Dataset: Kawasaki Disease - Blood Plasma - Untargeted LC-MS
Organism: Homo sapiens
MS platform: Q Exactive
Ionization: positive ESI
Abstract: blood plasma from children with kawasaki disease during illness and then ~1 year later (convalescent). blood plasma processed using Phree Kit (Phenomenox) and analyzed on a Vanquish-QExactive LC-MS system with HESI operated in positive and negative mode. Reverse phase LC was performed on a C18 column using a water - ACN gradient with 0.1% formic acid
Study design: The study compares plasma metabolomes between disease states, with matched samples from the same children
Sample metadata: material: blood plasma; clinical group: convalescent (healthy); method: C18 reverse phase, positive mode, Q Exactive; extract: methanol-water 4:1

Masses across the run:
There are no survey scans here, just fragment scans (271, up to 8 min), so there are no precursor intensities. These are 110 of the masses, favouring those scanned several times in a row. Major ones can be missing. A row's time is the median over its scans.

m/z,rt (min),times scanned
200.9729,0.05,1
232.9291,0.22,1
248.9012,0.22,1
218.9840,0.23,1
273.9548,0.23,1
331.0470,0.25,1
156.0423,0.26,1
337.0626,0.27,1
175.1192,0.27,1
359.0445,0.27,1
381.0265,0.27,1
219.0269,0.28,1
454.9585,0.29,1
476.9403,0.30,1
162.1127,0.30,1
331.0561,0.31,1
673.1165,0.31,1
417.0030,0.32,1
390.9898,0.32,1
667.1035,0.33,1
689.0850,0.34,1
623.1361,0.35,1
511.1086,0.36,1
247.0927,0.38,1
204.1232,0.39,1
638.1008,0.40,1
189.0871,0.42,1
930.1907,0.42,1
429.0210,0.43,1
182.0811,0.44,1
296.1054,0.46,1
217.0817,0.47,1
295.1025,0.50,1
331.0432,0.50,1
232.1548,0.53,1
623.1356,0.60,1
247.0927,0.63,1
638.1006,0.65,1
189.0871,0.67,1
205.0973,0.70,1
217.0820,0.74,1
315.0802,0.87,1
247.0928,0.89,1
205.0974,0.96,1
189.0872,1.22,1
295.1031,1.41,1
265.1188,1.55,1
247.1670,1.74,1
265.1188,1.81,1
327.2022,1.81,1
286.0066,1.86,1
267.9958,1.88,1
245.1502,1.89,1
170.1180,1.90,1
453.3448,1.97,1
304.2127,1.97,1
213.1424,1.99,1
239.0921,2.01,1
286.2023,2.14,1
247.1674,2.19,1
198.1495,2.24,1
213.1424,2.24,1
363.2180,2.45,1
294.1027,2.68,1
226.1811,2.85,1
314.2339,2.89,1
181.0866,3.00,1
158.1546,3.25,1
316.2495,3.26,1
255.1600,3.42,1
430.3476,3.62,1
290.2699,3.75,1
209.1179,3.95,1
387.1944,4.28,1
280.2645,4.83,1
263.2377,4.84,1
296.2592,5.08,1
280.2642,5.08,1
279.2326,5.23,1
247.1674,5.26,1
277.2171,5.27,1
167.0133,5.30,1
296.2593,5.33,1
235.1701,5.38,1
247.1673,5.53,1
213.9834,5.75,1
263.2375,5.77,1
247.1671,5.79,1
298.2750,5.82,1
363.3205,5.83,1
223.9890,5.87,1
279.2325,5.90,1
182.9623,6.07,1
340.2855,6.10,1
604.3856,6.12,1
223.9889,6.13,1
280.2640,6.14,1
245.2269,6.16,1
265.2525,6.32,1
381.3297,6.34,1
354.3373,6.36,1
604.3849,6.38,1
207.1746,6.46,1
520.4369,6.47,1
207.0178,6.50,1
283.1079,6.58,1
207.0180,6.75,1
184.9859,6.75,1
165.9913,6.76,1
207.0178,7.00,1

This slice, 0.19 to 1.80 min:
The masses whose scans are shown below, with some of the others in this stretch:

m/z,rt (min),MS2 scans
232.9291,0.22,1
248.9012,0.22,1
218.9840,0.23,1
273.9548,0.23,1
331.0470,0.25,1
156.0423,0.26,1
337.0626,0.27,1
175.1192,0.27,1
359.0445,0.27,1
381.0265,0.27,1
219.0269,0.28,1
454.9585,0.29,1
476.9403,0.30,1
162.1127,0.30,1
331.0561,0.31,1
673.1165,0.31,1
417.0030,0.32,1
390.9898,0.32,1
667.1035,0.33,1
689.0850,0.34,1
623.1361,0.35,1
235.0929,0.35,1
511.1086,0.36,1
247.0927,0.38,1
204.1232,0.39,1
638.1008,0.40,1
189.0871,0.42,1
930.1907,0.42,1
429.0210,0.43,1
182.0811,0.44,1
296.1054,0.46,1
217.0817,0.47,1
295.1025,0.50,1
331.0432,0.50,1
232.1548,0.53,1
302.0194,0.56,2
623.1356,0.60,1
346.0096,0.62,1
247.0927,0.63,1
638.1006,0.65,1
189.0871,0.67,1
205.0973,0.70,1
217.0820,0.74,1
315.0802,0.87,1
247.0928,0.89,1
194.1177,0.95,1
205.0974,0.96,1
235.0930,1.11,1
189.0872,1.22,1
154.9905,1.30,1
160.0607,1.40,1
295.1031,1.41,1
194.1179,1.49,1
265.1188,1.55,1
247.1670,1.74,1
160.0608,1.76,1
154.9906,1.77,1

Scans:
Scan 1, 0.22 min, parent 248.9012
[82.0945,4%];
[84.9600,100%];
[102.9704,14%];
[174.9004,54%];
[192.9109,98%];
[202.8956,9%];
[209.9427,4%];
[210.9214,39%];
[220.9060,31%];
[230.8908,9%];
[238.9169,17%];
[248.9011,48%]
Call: Reads as inorganic or metal-containing ion. (p = 0.80)

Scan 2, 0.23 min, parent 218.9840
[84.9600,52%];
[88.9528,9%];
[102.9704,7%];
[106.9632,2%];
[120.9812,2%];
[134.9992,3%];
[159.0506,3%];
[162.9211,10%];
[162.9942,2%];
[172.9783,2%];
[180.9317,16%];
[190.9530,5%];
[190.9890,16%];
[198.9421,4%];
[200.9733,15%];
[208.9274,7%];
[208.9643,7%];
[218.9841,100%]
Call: Reads as inorganic or metal-containing ion. (p = 0.80)

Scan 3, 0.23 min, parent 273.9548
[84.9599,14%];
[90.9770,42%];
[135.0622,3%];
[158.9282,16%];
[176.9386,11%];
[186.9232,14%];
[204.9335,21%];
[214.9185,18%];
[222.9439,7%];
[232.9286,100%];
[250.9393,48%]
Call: Reads as inorganic or metal-containing ion. (p = 0.80)

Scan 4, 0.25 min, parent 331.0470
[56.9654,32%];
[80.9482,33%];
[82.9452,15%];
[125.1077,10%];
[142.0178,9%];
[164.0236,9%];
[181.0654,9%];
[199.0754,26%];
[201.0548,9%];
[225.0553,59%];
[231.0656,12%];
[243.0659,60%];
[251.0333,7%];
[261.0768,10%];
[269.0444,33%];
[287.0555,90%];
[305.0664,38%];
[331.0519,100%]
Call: Probably not a sample metabolite as such: calcium adduct ion, CaC15H15O6+. A better scan would help confirm this. (p = 0.53)

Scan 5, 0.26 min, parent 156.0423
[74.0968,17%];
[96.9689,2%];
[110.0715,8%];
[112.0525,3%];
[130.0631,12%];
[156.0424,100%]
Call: Mass differences fit CO2 to 112.0525.

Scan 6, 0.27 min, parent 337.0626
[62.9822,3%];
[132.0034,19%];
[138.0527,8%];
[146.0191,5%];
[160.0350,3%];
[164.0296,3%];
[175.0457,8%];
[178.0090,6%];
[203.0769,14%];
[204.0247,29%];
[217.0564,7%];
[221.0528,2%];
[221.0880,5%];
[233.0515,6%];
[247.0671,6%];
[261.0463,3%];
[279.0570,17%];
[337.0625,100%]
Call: Ranked ion formulas (unconfirmed): C9H13N4O10+ 0.27.

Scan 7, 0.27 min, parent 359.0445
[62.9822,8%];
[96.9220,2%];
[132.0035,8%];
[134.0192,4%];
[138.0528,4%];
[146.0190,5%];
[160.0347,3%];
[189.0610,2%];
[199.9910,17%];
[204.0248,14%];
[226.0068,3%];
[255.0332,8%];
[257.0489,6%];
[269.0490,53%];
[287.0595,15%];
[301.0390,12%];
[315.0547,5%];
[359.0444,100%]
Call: Ranked ion formulas (unconfirmed): C15H11N4O5S+ 0.33.

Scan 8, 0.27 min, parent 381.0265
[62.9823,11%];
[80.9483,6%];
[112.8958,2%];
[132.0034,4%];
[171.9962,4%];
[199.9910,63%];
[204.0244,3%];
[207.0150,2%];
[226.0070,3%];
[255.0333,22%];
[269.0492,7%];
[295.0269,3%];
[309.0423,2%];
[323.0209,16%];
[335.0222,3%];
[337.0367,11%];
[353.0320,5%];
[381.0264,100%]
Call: Tentative composition C14H10ClF4N2O4+. (p = 0.64).
Candidates for C14H9ClF4N2O4 [M+H]+, with the chance of each: 0.23 flufenpyr, Cc1c(C(F)(F)F)cnn(-c2cc(OCC(=O)O)c(Cl)cc2F)c1=O | 0.77 something else
Peaks: 269.0492: C12H9F2NO4+• | 295.0269: C11H8ClF4N2O+ | 323.0209: C12H8ClF4N2O2+ | 335.0222: C13H8ClF4N2O2+ | 337.0367: C13H10ClF4N2O2+ | 353.0320: C13H10ClF4N2O3+ | 381.0264: C14H10ClF4N2O4+ precursor

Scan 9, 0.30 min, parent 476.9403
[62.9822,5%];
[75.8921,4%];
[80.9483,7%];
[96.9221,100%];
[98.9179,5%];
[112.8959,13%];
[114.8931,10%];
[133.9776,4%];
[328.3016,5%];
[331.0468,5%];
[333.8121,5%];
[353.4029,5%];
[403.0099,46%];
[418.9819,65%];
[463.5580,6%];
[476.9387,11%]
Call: Reads as inorganic or metal-containing ion. (p = 0.80)

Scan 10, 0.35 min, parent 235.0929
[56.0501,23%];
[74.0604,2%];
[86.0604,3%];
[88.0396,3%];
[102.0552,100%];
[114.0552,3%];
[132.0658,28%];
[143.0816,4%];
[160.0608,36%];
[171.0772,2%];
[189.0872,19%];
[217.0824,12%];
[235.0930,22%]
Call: [M+H]+ of C8H14N2O6, probably Ethylenediaminetriacetic acid, O=C(O)CNCCN(CC(=O)O)CC(=O)O. (p = 0.71). Likely class: Carboxylic acids and derivatives.
Candidates for C8H14N2O6 [M+H]+, with the chance of each: 0.71 Ethylenediaminetriacetic acid, O=C(O)CNCCN(CC(=O)O)CC(=O)O | 0.29 something else
Peaks: 56.0501: C3H6N+ | 102.0552: C4H8NO2+ from *CCNCC(=O)O | 132.0658: C5H10NO3+ | 160.0608: C6H10NO4+ from *CCN(CC(=O)O)CC(=O)O | 189.0872: C7H13N2O4+ | 217.0824: C8H13N2O5+ | 235.0930: C8H15N2O6+ precursor

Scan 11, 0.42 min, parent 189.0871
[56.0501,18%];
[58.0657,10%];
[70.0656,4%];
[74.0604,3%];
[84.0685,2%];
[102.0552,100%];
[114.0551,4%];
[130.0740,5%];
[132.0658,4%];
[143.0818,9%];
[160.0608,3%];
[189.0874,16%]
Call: Likely formula C7H12N2O4 ([M+H]+, ion C7H13N2O4+). (p = 0.88). Likely class: Carboxylic acids and derivatives.
Candidates for C7H12N2O4 [M+H]+, with the chance of each: 0.37 2-[3-(carboxymethyl)imidazolidin-1-yl]acetic acid, O=C(O)CN1CCN(CC(=O)O)C1 | 0.63 something else
Peaks: 56.0501: C3H6N+ | 58.0657: C3H8N+ | 70.0656: C4H8N+ | 102.0552: C4H8NO2+ | 114.0551: C5H8NO2+ | 132.0658: C5H10NO3+ | 143.0818: C6H11N2O2+ | 189.0874: C7H13N2O4+ precursor

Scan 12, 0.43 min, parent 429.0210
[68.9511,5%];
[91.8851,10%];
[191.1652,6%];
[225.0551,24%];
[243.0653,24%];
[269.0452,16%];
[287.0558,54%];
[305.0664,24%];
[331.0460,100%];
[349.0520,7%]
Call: Ranked ion formulas (unconfirmed): C10H15N4O11P2+ 0.66; C18H14KO10+ 0.10. If right, neutral C10H14N4O11P2, [M+H]+. If C10H15N4O11P2+: fragment formulas: 331.0460 C10H12N4O7P+, 305.0664 C9H14N4O6P+, 287.0558 C9H12N4O5P+, 243.0653 C8H12N4O3P+.

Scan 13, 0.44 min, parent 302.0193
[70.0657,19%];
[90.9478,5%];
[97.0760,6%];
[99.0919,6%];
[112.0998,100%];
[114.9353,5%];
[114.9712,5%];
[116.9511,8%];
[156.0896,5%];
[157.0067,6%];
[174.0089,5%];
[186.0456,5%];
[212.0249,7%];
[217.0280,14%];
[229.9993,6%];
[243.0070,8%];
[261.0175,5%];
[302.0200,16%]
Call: Low-mass fragments fit 99.0919 C5H11N2+, 97.0760 C5H9N2+, 70.0657 C4H8N+.

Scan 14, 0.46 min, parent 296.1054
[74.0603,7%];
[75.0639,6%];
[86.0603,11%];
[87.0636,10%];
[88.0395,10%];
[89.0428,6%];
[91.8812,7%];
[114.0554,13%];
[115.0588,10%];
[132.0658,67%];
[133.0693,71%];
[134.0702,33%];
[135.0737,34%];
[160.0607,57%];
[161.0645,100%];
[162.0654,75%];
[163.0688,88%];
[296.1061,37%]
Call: Low-mass fragments fit 132.0658 C5H10NO3+, 114.0554 C5H8NO2+, 88.0395 C3H6NO2+, 86.0603 C4H8NO+, 74.0603 C3H8NO+.

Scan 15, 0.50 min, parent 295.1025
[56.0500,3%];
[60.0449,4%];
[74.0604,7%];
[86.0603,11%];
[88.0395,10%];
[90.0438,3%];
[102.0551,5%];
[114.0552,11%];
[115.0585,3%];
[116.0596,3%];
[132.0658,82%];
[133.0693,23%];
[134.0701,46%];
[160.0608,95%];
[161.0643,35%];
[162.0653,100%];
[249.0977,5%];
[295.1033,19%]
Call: Low-mass fragments fit 132.0658 C5H10NO3+, 114.0552 C5H8NO2+, 88.0395 C3H6NO2+, 86.0603 C4H8NO+, 74.0604 C3H8NO+.

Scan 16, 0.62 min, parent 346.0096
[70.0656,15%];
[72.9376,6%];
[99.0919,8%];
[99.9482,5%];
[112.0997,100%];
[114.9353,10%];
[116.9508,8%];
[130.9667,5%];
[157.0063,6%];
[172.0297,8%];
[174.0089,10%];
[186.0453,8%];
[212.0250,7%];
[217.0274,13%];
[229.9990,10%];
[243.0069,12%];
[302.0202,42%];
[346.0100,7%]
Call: Mass differences fit CO2 to 302.0202. Low-mass fragments fit 99.0919 C5H11N2+, 70.0656 C4H8N+.

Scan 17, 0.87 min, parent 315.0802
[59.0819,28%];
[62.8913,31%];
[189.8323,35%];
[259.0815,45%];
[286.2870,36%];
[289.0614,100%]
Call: The ion is C10H16N2NaO8+. Another ion of the same compound would help confirm this. Much of the strong signal is not assigned to this ion.

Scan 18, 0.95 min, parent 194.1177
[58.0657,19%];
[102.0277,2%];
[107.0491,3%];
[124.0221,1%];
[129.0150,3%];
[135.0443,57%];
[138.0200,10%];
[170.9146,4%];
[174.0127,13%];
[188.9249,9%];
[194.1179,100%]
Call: Likely formula C11H16NO2 ([M]+, ion C11H16NO2+). (p = 0.78).
Candidates for C11H16NO2 [M]+, with the chance of each: 0.48 (4-carboxyphenyl)methyl-trimethylazanium, C[N+](C)(C)Cc1ccc(C(=O)O)cc1 | 0.03 (3-carboxyphenyl)methyl-trimethylazanium, C[N+](C)(C)Cc1cccc(C(=O)O)c1 | 0.49 something else
Peaks: 58.0657: C3H8N+ | 107.0491: C7H7O+ | 135.0443: C8H7O2+ | 194.1179: C11H16NO2+ precursor

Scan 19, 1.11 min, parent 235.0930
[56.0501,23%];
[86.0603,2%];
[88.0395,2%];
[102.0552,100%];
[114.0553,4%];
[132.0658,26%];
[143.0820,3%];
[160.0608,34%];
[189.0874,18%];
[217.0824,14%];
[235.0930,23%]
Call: [M+H]+ of C8H14N2O6, probably Ethylenediaminetriacetic acid, O=C(O)CNCCN(CC(=O)O)CC(=O)O. (p = 0.71). Likely class: Carboxylic acids and derivatives.
Candidates for C8H14N2O6 [M+H]+, with the chance of each: 0.71 Ethylenediaminetriacetic acid, O=C(O)CNCCN(CC(=O)O)CC(=O)O | 0.29 something else
Peaks: 56.0501: C3H6N+ | 102.0552: C4H8NO2+ from *CCNCC(=O)O | 132.0658: C5H10NO3+ | 160.0608: C6H10NO4+ from *CCN(CC(=O)O)CC(=O)O | 189.0874: C7H13N2O4+ | 217.0824: C8H13N2O5+ | 235.0930: C8H15N2O6+ precursor

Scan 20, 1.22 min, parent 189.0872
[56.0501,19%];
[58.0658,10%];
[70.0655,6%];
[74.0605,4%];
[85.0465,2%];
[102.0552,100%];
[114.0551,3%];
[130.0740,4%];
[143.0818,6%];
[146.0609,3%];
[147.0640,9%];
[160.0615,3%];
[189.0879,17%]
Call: [M+H]+ of C7H12N2O4; best candidate, uncertain: 2-[3-(carboxymethyl)imidazolidin-1-yl]acetic acid, O=C(O)CN1CCN(CC(=O)O)C1. (p = 0.63). Likely class: Carboxylic acids and derivatives.
Candidates for C7H12N2O4 [M+H]+, with the chance of each: 0.63 2-[3-(carboxymethyl)imidazolidin-1-yl]acetic acid, O=C(O)CN1CCN(CC(=O)O)C1 | 0.37 something else
Peaks: 56.0501: C3H6N+ | 58.0658: C3H8N+ | 70.0655: C4H8N+ | 102.0552: C4H8NO2+ | 143.0818: C6H11N2O2+ | 189.0879: C7H13N2O4+ precursor

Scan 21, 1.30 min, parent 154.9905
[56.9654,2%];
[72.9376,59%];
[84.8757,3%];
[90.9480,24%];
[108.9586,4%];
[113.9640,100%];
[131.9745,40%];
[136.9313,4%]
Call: Reads as inorganic or metal-containing ion. (p = 0.80)

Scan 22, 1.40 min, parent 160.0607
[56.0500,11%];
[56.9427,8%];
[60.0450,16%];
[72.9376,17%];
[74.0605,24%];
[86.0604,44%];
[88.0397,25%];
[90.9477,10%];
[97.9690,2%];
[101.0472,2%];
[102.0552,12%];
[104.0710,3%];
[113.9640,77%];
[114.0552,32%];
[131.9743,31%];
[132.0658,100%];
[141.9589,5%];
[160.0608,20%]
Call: Tentative composition C6H10NO4+. Possibly formed in the source. (p = 0.75).
Peaks: 56.0500: C3H6N+ | 60.0450: C2H6NO+ | 74.0605: C3H8NO+ | 86.0604: C4H8NO+ | 88.0397: C3H6NO2+ | 102.0552: C4H8NO2+ | 114.0552: C5H8NO2+ | 132.0658: C5H10NO3+ | 160.0608: C6H10NO4+ precursor

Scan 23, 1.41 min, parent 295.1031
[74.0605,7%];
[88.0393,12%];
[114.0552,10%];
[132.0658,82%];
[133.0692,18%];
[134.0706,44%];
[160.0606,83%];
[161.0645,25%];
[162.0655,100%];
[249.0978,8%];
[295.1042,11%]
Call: Low-mass fragments fit 132.0658 C5H10NO3+, 114.0552 C5H8NO2+, 88.0393 C3H6NO2+, 74.0605 C3H8NO+.

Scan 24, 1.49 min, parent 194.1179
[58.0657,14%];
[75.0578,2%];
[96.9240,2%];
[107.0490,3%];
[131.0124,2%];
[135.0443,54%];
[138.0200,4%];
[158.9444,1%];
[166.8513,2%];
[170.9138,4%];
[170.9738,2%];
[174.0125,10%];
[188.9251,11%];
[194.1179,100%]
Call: Likely formula C11H16NO2 ([M]+, ion C11H16NO2+). (p = 0.77).
Candidates for C11H16NO2 [M]+, with the chance of each: 0.48 (4-carboxyphenyl)methyl-trimethylazanium, C[N+](C)(C)Cc1ccc(C(=O)O)cc1 | 0.03 (3-carboxyphenyl)methyl-trimethylazanium, C[N+](C)(C)Cc1cccc(C(=O)O)c1 | 0.49 something else
Peaks: 58.0657: C3H8N+ | 107.0490: C7H7O+ | 135.0443: C8H7O2+ | 194.1179: C11H16NO2+ precursor

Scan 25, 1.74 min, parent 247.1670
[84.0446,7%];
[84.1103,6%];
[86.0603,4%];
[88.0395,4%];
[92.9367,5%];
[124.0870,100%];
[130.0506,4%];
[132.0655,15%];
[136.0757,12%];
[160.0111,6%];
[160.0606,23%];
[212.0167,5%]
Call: The ion at 124.0870 would be the monomer if this is a proton-bound dimer. Low-mass fragments fit 132.0655 C5H10NO3+, 124.0870 C6H10N3+, 84.0446 C4H6NO+.

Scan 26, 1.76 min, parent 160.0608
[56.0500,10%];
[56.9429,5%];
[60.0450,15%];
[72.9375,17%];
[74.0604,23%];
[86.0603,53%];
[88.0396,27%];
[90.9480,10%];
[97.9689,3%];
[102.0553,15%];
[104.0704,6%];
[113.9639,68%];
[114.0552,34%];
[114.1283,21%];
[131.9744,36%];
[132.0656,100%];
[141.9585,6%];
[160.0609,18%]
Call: Tentative composition C6H10NO4+. (p = 0.75).
Peaks: 56.0500: C3H6N+ | 60.0450: C2H6NO+ | 74.0604: C3H8NO+ | 86.0603: C4H8NO+ | 88.0396: C3H6NO2+ | 102.0553: C4H8NO2+ | 104.0704: C4H10NO2+ | 114.0552: C5H8NO2+ | 132.0656: C5H10NO3+ | 160.0609: C6H10NO4+ precursor

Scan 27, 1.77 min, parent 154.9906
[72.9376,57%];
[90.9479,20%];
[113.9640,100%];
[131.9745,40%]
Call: Reads as inorganic or metal-containing ion. (p = 0.80)

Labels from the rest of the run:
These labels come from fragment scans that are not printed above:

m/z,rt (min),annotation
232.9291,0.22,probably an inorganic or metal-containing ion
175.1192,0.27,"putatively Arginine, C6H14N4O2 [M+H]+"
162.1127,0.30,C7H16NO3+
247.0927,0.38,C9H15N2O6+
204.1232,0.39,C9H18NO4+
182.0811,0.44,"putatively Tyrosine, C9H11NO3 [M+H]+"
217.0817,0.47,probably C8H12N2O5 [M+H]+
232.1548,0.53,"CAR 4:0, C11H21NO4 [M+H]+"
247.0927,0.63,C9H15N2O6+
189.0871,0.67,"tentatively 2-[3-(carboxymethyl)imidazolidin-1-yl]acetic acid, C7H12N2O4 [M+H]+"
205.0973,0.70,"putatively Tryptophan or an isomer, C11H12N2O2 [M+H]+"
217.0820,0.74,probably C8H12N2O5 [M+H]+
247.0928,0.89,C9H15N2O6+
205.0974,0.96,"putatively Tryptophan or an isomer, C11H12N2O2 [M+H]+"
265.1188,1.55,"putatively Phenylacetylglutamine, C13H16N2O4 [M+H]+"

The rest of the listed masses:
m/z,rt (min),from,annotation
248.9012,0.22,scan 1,probably an inorganic or metal-containing ion
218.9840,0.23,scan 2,probably an inorganic or metal-containing ion
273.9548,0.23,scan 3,probably an inorganic or metal-containing ion
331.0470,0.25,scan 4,probably a calcium adduct ion
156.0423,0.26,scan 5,unknown
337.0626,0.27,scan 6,unknown
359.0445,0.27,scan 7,unknown
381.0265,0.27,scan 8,tentatively C14H10ClF4N2O4+
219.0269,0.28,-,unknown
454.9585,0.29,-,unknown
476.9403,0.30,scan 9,probably an inorganic or metal-containing ion
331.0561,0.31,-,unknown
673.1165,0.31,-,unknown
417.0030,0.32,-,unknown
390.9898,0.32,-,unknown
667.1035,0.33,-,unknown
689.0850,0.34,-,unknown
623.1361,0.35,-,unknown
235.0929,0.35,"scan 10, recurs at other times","likely Ethylenediaminetriacetic acid, C8H14N2O6 [M+H]+ (perhaps background, or a peak's tail)"
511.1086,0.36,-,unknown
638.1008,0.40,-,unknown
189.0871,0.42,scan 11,probably C7H12N2O4 [M+H]+
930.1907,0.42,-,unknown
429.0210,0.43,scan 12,unknown
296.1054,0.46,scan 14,unknown
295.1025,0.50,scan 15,unknown
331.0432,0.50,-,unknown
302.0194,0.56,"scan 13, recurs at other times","unknown (perhaps background, or a peak's tail)"
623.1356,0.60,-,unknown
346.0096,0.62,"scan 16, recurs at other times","unknown (perhaps background, or a peak's tail)"
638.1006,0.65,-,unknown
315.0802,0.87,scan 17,probably C10H16N2NaO8+ (the spectrum may be mixed)
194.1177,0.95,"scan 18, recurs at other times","probably C11H16NO2 [M]+ (perhaps background, or a peak's tail)"
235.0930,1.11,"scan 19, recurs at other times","likely Ethylenediaminetriacetic acid, C8H14N2O6 [M+H]+ (perhaps background, or a peak's tail)"
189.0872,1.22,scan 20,"tentatively 2-[3-(carboxymethyl)imidazolidin-1-yl]acetic acid, C7H12N2O4 [M+H]+"
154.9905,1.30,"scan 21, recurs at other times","probably an inorganic or metal-containing ion (perhaps background, or a peak's tail)"
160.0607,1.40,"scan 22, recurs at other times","tentatively C6H10NO4+ (perhaps background, or a peak's tail)"
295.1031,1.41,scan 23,unknown
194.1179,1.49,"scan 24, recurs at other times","probably C11H16NO2 [M]+ (perhaps background, or a peak's tail)"
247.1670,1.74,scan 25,unknown
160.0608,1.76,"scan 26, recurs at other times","tentatively C6H10NO4+ (perhaps background, or a peak's tail)"
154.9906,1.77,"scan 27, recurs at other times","probably an inorganic or metal-containing ion (perhaps background, or a peak's tail)"